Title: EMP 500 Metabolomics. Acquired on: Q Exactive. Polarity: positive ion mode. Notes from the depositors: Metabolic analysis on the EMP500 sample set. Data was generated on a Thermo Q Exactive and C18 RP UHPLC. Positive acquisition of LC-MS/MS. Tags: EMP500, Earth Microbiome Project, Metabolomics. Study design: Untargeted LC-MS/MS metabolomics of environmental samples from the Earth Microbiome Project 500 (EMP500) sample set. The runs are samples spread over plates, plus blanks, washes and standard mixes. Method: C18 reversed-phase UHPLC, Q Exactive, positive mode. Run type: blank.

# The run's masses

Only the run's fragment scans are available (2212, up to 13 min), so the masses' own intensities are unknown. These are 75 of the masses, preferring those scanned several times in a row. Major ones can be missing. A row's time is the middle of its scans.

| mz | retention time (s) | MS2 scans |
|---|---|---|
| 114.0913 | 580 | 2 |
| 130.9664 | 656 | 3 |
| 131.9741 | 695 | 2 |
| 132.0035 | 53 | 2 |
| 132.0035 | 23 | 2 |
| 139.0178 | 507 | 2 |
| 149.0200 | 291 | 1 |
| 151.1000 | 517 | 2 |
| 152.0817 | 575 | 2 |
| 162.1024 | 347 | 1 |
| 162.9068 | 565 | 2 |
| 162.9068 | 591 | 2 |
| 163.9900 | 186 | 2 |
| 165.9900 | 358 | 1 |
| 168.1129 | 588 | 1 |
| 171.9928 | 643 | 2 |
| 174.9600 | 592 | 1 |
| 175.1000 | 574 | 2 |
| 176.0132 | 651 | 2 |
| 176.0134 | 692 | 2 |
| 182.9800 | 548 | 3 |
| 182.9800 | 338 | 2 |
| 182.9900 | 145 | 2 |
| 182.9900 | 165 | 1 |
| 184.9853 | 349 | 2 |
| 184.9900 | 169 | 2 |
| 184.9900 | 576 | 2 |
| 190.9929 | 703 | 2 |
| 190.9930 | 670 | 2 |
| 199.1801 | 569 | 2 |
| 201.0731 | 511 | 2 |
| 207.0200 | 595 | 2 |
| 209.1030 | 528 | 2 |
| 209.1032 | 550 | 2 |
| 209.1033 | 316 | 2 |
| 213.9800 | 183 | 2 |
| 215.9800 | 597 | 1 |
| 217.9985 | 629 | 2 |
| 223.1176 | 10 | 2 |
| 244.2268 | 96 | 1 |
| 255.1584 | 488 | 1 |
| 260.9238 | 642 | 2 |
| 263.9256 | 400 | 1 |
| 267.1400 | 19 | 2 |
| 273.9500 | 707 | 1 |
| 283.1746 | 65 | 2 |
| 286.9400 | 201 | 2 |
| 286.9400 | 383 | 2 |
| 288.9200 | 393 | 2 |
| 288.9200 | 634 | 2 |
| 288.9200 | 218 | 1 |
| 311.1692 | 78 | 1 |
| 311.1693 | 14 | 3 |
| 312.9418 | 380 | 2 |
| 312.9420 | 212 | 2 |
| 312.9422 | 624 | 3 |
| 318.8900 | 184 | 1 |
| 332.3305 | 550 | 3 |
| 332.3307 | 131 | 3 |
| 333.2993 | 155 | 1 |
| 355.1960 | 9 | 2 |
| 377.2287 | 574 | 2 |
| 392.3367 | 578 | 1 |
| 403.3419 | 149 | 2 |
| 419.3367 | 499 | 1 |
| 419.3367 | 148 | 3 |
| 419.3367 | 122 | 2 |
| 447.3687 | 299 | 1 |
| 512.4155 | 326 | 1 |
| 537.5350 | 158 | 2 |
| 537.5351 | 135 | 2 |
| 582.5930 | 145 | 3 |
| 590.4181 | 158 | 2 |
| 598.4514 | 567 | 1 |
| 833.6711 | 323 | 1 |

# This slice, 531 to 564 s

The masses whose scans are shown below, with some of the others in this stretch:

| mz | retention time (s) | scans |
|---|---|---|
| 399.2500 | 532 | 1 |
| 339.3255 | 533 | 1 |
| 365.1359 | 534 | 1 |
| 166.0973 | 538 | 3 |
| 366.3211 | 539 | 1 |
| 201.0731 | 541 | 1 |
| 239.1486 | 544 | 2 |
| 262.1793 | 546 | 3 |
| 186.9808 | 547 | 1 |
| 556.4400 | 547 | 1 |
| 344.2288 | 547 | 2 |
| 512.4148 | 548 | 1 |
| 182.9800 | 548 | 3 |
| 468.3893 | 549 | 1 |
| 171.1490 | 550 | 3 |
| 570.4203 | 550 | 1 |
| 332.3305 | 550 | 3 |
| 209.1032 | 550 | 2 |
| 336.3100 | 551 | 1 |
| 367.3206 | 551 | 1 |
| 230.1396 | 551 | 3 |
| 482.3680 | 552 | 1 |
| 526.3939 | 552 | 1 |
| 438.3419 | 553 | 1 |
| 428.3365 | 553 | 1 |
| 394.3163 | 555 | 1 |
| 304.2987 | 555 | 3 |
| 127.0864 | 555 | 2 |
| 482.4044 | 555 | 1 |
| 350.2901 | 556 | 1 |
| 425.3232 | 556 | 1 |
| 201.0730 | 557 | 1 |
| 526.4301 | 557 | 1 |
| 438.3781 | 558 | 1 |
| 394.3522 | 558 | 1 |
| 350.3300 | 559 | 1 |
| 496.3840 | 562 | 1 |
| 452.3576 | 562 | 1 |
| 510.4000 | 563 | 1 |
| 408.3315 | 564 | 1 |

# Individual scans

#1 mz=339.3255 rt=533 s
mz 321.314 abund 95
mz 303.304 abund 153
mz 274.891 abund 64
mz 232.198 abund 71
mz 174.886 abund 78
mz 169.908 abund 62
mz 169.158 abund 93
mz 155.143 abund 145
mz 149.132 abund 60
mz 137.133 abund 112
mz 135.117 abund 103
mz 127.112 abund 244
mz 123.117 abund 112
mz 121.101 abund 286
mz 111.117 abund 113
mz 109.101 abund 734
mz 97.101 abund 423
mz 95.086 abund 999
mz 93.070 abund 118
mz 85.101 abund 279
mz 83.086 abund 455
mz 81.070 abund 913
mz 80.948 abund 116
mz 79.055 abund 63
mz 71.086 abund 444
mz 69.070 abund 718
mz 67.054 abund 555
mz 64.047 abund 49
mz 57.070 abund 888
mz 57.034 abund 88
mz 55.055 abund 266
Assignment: Ion C22H43O2+, likely [M+H-H2O]+ of C22H44O3; structure open. Class: Fatty Acyls.
Peak assignments:
55.055 C4H7+
57.034 C3H5O+
57.070 C4H9+
67.054 C5H7+
69.070 C5H9+
71.086 C5H11+
79.055 C6H7+
81.070 C6H9+
83.086 C6H11+
85.101 C6H13+
93.070 C7H9+
95.086 C7H11+
97.101 C7H13+
109.101 C8H13+
111.117 C8H15+
121.101 C9H13+
123.117 C9H15+
127.112 C8H15O+
135.117 C10H15+
137.133 C10H17+
149.132 C11H17+
155.143 C10H19O+ loss of C12H24O
169.158 C11H21O+ loss of C11H22O
303.304 C22H39+ loss of 2 H2O
321.314 C22H41O+ loss of H2O

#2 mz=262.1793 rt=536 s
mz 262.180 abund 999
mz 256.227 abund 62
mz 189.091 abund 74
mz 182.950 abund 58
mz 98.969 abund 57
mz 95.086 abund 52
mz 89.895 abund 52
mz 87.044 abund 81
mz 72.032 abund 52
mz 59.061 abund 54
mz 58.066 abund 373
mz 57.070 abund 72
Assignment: Tentative composition C16H24NO2+.
Peak assignments:
57.070 C4H9+
58.066 C3H8N+
87.044 C4H7O2+ loss of C12H17N
95.086 C7H11+ loss of C9H13NO2
189.091 C12H13O2+ loss of C4H11N
262.180 precursor

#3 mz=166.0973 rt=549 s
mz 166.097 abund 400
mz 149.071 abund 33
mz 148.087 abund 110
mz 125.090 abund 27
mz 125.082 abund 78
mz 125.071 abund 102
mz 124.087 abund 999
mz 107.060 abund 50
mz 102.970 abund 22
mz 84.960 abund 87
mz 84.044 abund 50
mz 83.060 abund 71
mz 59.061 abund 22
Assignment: Ion C8H12N3O+, likely [M+H]+ of C8H11N3O; structure open.
Peak assignments:
83.060 C4H7N2+ loss of C4H5NO
84.044 C4H6NO+ loss of C4H6N2
107.060 C6H7N2+ loss of C2H5NO
124.087 C6H10N3+ loss of C2H2O
125.071 C6H9N2O+ loss of C2H3N
148.087 C8H10N3+ loss of H2O
166.097 precursor
Chance of each structure for C8H11N3O [M+H]+:
N-(2,5-dimethylpyrimidin-4-yl)acetamide, CC(=O)Nc1nc(C)ncc1C (in silico), p=0.09
CC(=O)Nc1cnc(C)nc1C (in silico), p=0.04
CC(=O)Nc1nc(C)cnc1C (in silico), p=0.04
none of these, p=0.83

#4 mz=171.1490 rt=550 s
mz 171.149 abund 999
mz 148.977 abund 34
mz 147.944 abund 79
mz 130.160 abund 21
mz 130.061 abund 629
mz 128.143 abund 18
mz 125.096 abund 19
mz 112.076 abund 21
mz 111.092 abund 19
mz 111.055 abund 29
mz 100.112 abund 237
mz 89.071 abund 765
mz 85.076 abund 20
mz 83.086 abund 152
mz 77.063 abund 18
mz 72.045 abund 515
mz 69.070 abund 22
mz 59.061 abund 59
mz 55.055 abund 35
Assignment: Ion C9H19N2O+, likely [M+H]+ of C9H18N2O; structure open.
Peak assignments:
55.055 C4H7+ loss of C5H12N2O
59.061 C2H7N2+ loss of C7H12O
72.045 C3H6NO+ loss of C6H13N
83.086 C6H11+ loss of C3H8N2O
89.071 C3H9N2O+ loss of C6H10
100.112 C6H14N+ loss of C3H5NO
171.149 precursor

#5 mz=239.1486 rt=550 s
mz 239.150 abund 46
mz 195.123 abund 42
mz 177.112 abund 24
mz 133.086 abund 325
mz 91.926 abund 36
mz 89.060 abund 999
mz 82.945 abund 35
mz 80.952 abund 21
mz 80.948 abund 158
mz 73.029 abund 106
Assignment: [M+H]+ of C10H22O6: pentaethylene glycol, OCCOCCOCCOCCOCCO, or an isomer much like it. Class: Organooxygen compounds.
Peak assignments:
73.029 C3H5O2+
89.060 C4H9O2+ loss of C6H14O4
133.086 C6H13O3+ loss of C4H10O3
195.123 C8H19O5+ loss of C2H4O
239.150 precursor
Chance of each structure for C10H22O6 [M+H]+:
pentaethylene glycol, OCCOCCOCCOCCOCCO, p=0.45
none of these, p=0.55

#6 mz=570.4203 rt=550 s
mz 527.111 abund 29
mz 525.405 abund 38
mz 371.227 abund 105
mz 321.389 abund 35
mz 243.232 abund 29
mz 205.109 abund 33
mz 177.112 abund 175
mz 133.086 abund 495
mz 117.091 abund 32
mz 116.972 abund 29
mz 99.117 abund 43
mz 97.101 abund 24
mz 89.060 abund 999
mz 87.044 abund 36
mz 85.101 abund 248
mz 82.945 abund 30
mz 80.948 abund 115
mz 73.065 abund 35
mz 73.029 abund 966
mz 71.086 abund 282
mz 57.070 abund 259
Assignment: Ion C28H60NO10+, likely [M+NH4]+ of C28H56O10; structure open.
Peak assignments:
57.070 C4H9+
71.086 C5H11+
73.029 C3H5O2+
85.101 C6H13+
89.060 C4H9O2+
99.117 C7H15+
133.086 C6H13O3+
177.112 C8H17O4+
371.227 C16H35O9+ loss of C12H25NO
Chance of each structure for C28H56O10 [M+NH4]+:
CCCCCCCCCCCC(=O)OCCOCCOCCOCCOCCOCCOCCOCCO, p=0.25
none of these, p=0.75

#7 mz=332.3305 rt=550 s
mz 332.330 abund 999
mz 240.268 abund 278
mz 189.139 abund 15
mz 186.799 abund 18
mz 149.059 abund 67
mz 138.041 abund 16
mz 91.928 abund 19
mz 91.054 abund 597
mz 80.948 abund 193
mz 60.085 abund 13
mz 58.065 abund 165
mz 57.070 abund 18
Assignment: [M]+ of C23H42N: Benzyl-dimethyl-tetradecylammonium, CCCCCCCCCCCCCC[N+](C)(C)Cc1ccccc1, or an isomer much like it. Class: Benzene and substituted derivatives.
Peak assignments:
58.065 C3H8N+
91.054 C7H7+
240.268 C16H34N+ loss of C7H8
332.330 precursor
Chance of each structure for C23H42N [M]+:
Benzyl-dimethyl-tetradecylammonium, CCCCCCCCCCCCCC[N+](C)(C)Cc1ccccc1, p=0.47
none of these, p=0.53

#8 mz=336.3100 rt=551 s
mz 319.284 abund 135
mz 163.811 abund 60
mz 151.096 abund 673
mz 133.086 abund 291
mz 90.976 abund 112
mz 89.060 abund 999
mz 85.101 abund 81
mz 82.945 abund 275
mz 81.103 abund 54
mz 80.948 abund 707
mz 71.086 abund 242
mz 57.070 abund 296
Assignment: [M+NH4]+ of C18H38O4: Triethylene Glycol Monododecyl Ether, CCCCCCCCCCCCOCCOCCOCCO, or an isomer much like it.
Peak assignments:
57.070 C4H9+
71.086 C5H11+
85.101 C6H13+
151.096 C6H15O4+ loss of C12H27N
319.284 C18H39O4+ loss of NH3
Chance of each structure for C18H38O4 [M+NH4]+:
Triethylene Glycol Monododecyl Ether, CCCCCCCCCCCCOCCOCCOCCO, p=0.38
2-[2-[2-(10-methylundecoxy)ethoxy]ethoxy]ethanol, CC(C)CCCCCCCCCOCCOCCOCCO, p=0.03
none of these, p=0.59

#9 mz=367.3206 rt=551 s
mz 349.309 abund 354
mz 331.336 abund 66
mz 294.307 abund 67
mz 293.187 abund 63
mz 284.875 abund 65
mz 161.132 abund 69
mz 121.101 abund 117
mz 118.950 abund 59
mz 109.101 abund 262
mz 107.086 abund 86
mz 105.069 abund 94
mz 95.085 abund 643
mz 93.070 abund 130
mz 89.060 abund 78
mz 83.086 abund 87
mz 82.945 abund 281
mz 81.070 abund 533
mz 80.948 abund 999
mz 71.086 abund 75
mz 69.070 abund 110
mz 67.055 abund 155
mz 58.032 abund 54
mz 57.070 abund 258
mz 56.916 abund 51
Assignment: Tentative composition C23H43O3+.
Peak assignments:
57.070 C4H9+
67.055 C5H7+
69.070 C5H9+
71.086 C5H11+
81.070 C6H9+
83.086 C6H11+
93.070 C7H9+
95.085 C7H11+
105.069 C8H9+
107.086 C8H11+
109.101 C8H13+
121.101 C9H13+
161.132 C12H17+
349.309 C23H41O2+ loss of H2O

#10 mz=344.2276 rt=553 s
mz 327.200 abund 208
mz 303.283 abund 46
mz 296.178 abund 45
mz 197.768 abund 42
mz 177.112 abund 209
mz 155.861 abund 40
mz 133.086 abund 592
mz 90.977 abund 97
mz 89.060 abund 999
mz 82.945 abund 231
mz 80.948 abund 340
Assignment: [M+NH4]+ of C14H30O8: heptaethylene glycol, OCCOCCOCCOCCOCCOCCOCCO, or an isomer much like it. Class: Organooxygen compounds.
Peak assignments:
89.060 C4H9O2+
133.086 C6H13O3+
177.112 C8H17O4+
327.200 C14H31O8+ loss of NH3
Chance of each structure for C14H30O8 [M+NH4]+:
heptaethylene glycol, OCCOCCOCCOCCOCCOCCOCCO, p=0.49
none of these, p=0.51

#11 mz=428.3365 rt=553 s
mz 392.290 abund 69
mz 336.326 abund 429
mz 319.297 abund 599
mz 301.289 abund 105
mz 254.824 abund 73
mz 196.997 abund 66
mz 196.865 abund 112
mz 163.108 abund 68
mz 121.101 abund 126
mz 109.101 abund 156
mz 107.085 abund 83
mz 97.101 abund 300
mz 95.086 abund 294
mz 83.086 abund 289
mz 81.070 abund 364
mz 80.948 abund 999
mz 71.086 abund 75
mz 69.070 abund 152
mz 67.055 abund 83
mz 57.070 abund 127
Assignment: Small ions: 121.101 C9H13+, 109.101 C8H13+, 107.085 C8H11+, 97.101 C7H13+, 95.086 C7H11+, 83.086 C6H11+, 81.070 C6H9+, 71.086 C5H11+, 69.070 C5H9+, 67.055 C5H7+, 57.070 C4H9+. No formula scored well. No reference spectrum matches.

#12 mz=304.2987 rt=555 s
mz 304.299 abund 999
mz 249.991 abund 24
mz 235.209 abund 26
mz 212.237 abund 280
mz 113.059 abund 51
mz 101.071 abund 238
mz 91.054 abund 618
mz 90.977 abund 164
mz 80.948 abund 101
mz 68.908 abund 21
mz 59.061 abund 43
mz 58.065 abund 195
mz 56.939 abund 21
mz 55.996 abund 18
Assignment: [M]+ of C21H38N: Benzododecinium, CCCCCCCCCCCC[N+](C)(C)Cc1ccccc1, or an isomer much like it. Class: Benzene and substituted derivatives.
Peak assignments:
58.065 C3H8N+
91.054 C7H7+
212.237 C14H30N+ loss of C7H8
304.299 precursor
Chance of each structure for C21H38N [M]+:
Benzododecinium, CCCCCCCCCCCC[N+](C)(C)Cc1ccccc1, p=0.49
none of these, p=0.51

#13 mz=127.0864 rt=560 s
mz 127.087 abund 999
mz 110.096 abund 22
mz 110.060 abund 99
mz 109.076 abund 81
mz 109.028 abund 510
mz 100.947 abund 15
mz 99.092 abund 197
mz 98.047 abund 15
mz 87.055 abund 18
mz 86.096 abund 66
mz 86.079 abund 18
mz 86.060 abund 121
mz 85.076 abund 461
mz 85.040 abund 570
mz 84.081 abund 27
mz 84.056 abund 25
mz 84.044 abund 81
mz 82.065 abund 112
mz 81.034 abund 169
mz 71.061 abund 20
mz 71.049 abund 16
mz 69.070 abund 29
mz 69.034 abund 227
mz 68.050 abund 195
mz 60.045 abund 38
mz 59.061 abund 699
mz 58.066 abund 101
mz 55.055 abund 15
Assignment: Ion C6H11N2O+, likely [M+H]+ of C6H10N2O; structure open.
Peak assignments:
58.066 C3H8N+ loss of C3H3NO
59.061 C2H7N2+ loss of C4H4O
60.045 C2H6NO+ loss of C4H5N
68.050 C4H6N+ loss of C2H5NO
69.034 C4H5O+ loss of C2H6N2
69.070 C5H9+ loss of CH2N2O
81.034 C5H5O+ loss of CH6N2
82.065 C5H8N+ loss of CH3NO
84.044 C4H6NO+ loss of C2H5N
85.040 C3H5N2O+ loss of C3H6
85.076 C4H9N2+ loss of C2H2O
86.060 C4H8NO+ loss of C2H3N
99.092 C5H11N2+ loss of CO
109.076 C6H9N2+ loss of H2O
110.060 C6H8NO+ loss of NH3
127.087 precursor
Chance of each structure for C6H10N2O [M+H]+:
2,4-dimethyl-4,5-dihydro-1H-pyrimidin-6-one, CC1=NC(C)CC(=O)N1, p=0.32
2,5-dimethyl-4,5-dihydro-1H-pyrimidin-6-one, CC1=NCC(C)C(=O)N1, p=0.12
2-methyl-1,4,5,6-tetrahydro-1,3-diazepin-7-one, CC1=NCCCC(=O)N1, p=0.05
none of these, p=0.51

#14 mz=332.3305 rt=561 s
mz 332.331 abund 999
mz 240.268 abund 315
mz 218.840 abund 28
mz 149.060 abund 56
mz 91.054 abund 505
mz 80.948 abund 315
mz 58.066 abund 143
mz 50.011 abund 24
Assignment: [M]+ of C23H42N: Benzyl-dimethyl-tetradecylammonium, CCCCCCCCCCCCCC[N+](C)(C)Cc1ccccc1, or an isomer much like it. Class: Benzene and substituted derivatives.
Peak assignments:
58.066 C3H8N+
91.054 C7H7+
240.268 C16H34N+ loss of C7H8
332.331 precursor
Chance of each structure for C23H42N [M]+:
Benzyl-dimethyl-tetradecylammonium, CCCCCCCCCCCCCC[N+](C)(C)Cc1ccccc1, p=0.50
none of these, p=0.50

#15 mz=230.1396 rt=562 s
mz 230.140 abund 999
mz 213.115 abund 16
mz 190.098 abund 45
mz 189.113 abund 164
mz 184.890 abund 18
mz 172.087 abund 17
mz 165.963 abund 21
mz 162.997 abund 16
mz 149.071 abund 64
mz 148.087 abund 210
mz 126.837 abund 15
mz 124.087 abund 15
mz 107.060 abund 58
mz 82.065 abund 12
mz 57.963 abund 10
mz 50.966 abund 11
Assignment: Ion formula C12H16N5+; adduct and structure open.
Peak assignments:
82.065 C5H8N+ loss of C7H8N4
107.060 C6H7N2+ loss of C6H9N3
124.087 C6H10N3+ loss of C6H6N2
148.087 C8H10N3+ loss of C4H6N2
172.087 C10H10N3+ loss of C2H6N2
189.113 C10H13N4+ loss of C2H3N
230.140 precursor

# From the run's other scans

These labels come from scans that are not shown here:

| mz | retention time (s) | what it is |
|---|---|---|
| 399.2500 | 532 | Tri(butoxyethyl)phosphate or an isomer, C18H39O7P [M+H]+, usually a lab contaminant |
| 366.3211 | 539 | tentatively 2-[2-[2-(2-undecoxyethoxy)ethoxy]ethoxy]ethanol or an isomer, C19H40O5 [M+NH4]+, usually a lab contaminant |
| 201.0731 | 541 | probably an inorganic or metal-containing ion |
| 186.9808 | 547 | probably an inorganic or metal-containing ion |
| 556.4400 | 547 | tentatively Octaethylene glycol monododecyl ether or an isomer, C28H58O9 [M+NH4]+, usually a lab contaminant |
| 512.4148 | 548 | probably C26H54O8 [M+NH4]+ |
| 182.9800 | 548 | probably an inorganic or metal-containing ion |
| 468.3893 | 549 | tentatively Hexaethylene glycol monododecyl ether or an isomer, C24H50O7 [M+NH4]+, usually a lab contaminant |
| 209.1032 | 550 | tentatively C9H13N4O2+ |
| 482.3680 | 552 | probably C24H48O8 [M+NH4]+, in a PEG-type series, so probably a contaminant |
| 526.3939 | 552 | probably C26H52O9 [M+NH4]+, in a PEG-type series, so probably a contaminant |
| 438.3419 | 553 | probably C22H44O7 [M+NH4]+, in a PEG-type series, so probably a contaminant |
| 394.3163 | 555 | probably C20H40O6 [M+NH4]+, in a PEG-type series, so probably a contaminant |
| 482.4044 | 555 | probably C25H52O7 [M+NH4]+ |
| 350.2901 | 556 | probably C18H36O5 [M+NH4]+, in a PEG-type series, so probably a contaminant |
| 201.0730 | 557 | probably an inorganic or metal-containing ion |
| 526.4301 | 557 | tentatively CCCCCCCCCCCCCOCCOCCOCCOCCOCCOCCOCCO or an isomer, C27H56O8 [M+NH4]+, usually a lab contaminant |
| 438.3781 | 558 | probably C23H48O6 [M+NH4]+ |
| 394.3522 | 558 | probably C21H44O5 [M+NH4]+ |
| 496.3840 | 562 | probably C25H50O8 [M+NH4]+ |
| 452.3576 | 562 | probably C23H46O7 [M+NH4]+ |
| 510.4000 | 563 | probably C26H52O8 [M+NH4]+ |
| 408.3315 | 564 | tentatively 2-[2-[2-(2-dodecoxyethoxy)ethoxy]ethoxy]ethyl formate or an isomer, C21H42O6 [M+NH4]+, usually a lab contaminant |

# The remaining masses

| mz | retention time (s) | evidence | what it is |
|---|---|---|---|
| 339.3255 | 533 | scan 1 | probably C22H44O3 [M+H-H2O]+ |
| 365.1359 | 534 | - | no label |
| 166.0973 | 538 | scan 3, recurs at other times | probably C8H11N3O [M+H]+ (perhaps background, or a peak's tail) |
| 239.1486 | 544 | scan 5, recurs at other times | pentaethylene glycol or an isomer, C10H22O6 [M+H]+, usually a lab contaminant (perhaps background, or a peak's tail) |
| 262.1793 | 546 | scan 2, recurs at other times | tentatively C16H24NO2+ (perhaps background, or a peak's tail) |
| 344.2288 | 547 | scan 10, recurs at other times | heptaethylene glycol or an isomer, C14H30O8 [M+NH4]+, usually a lab contaminant (perhaps background, or a peak's tail) |
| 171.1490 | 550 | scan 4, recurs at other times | probably C9H18N2O [M+H]+ (perhaps background, or a peak's tail) |
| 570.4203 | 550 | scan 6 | probably C28H56O10 [M+NH4]+, in a PEG-type series, so probably a contaminant |
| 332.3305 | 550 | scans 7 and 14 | Benzyl-dimethyl-tetradecylammonium or an isomer, C23H42N [M]+, usually a lab contaminant |
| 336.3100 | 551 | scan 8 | Triethylene Glycol Monododecyl Ether or an isomer, C18H38O4 [M+NH4]+, usually a lab contaminant |
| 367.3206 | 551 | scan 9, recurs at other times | tentatively C23H43O3+ (perhaps background, or a peak's tail) |
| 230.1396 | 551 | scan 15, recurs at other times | C12H16N5+ (perhaps background, or a peak's tail) |
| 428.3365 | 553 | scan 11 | no label |
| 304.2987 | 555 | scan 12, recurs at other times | Benzododecinium or an isomer, C21H38N [M]+, usually a lab contaminant (perhaps background, or a peak's tail) |
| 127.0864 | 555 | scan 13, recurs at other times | probably C6H10N2O [M+H]+ (perhaps background, or a peak's tail) |
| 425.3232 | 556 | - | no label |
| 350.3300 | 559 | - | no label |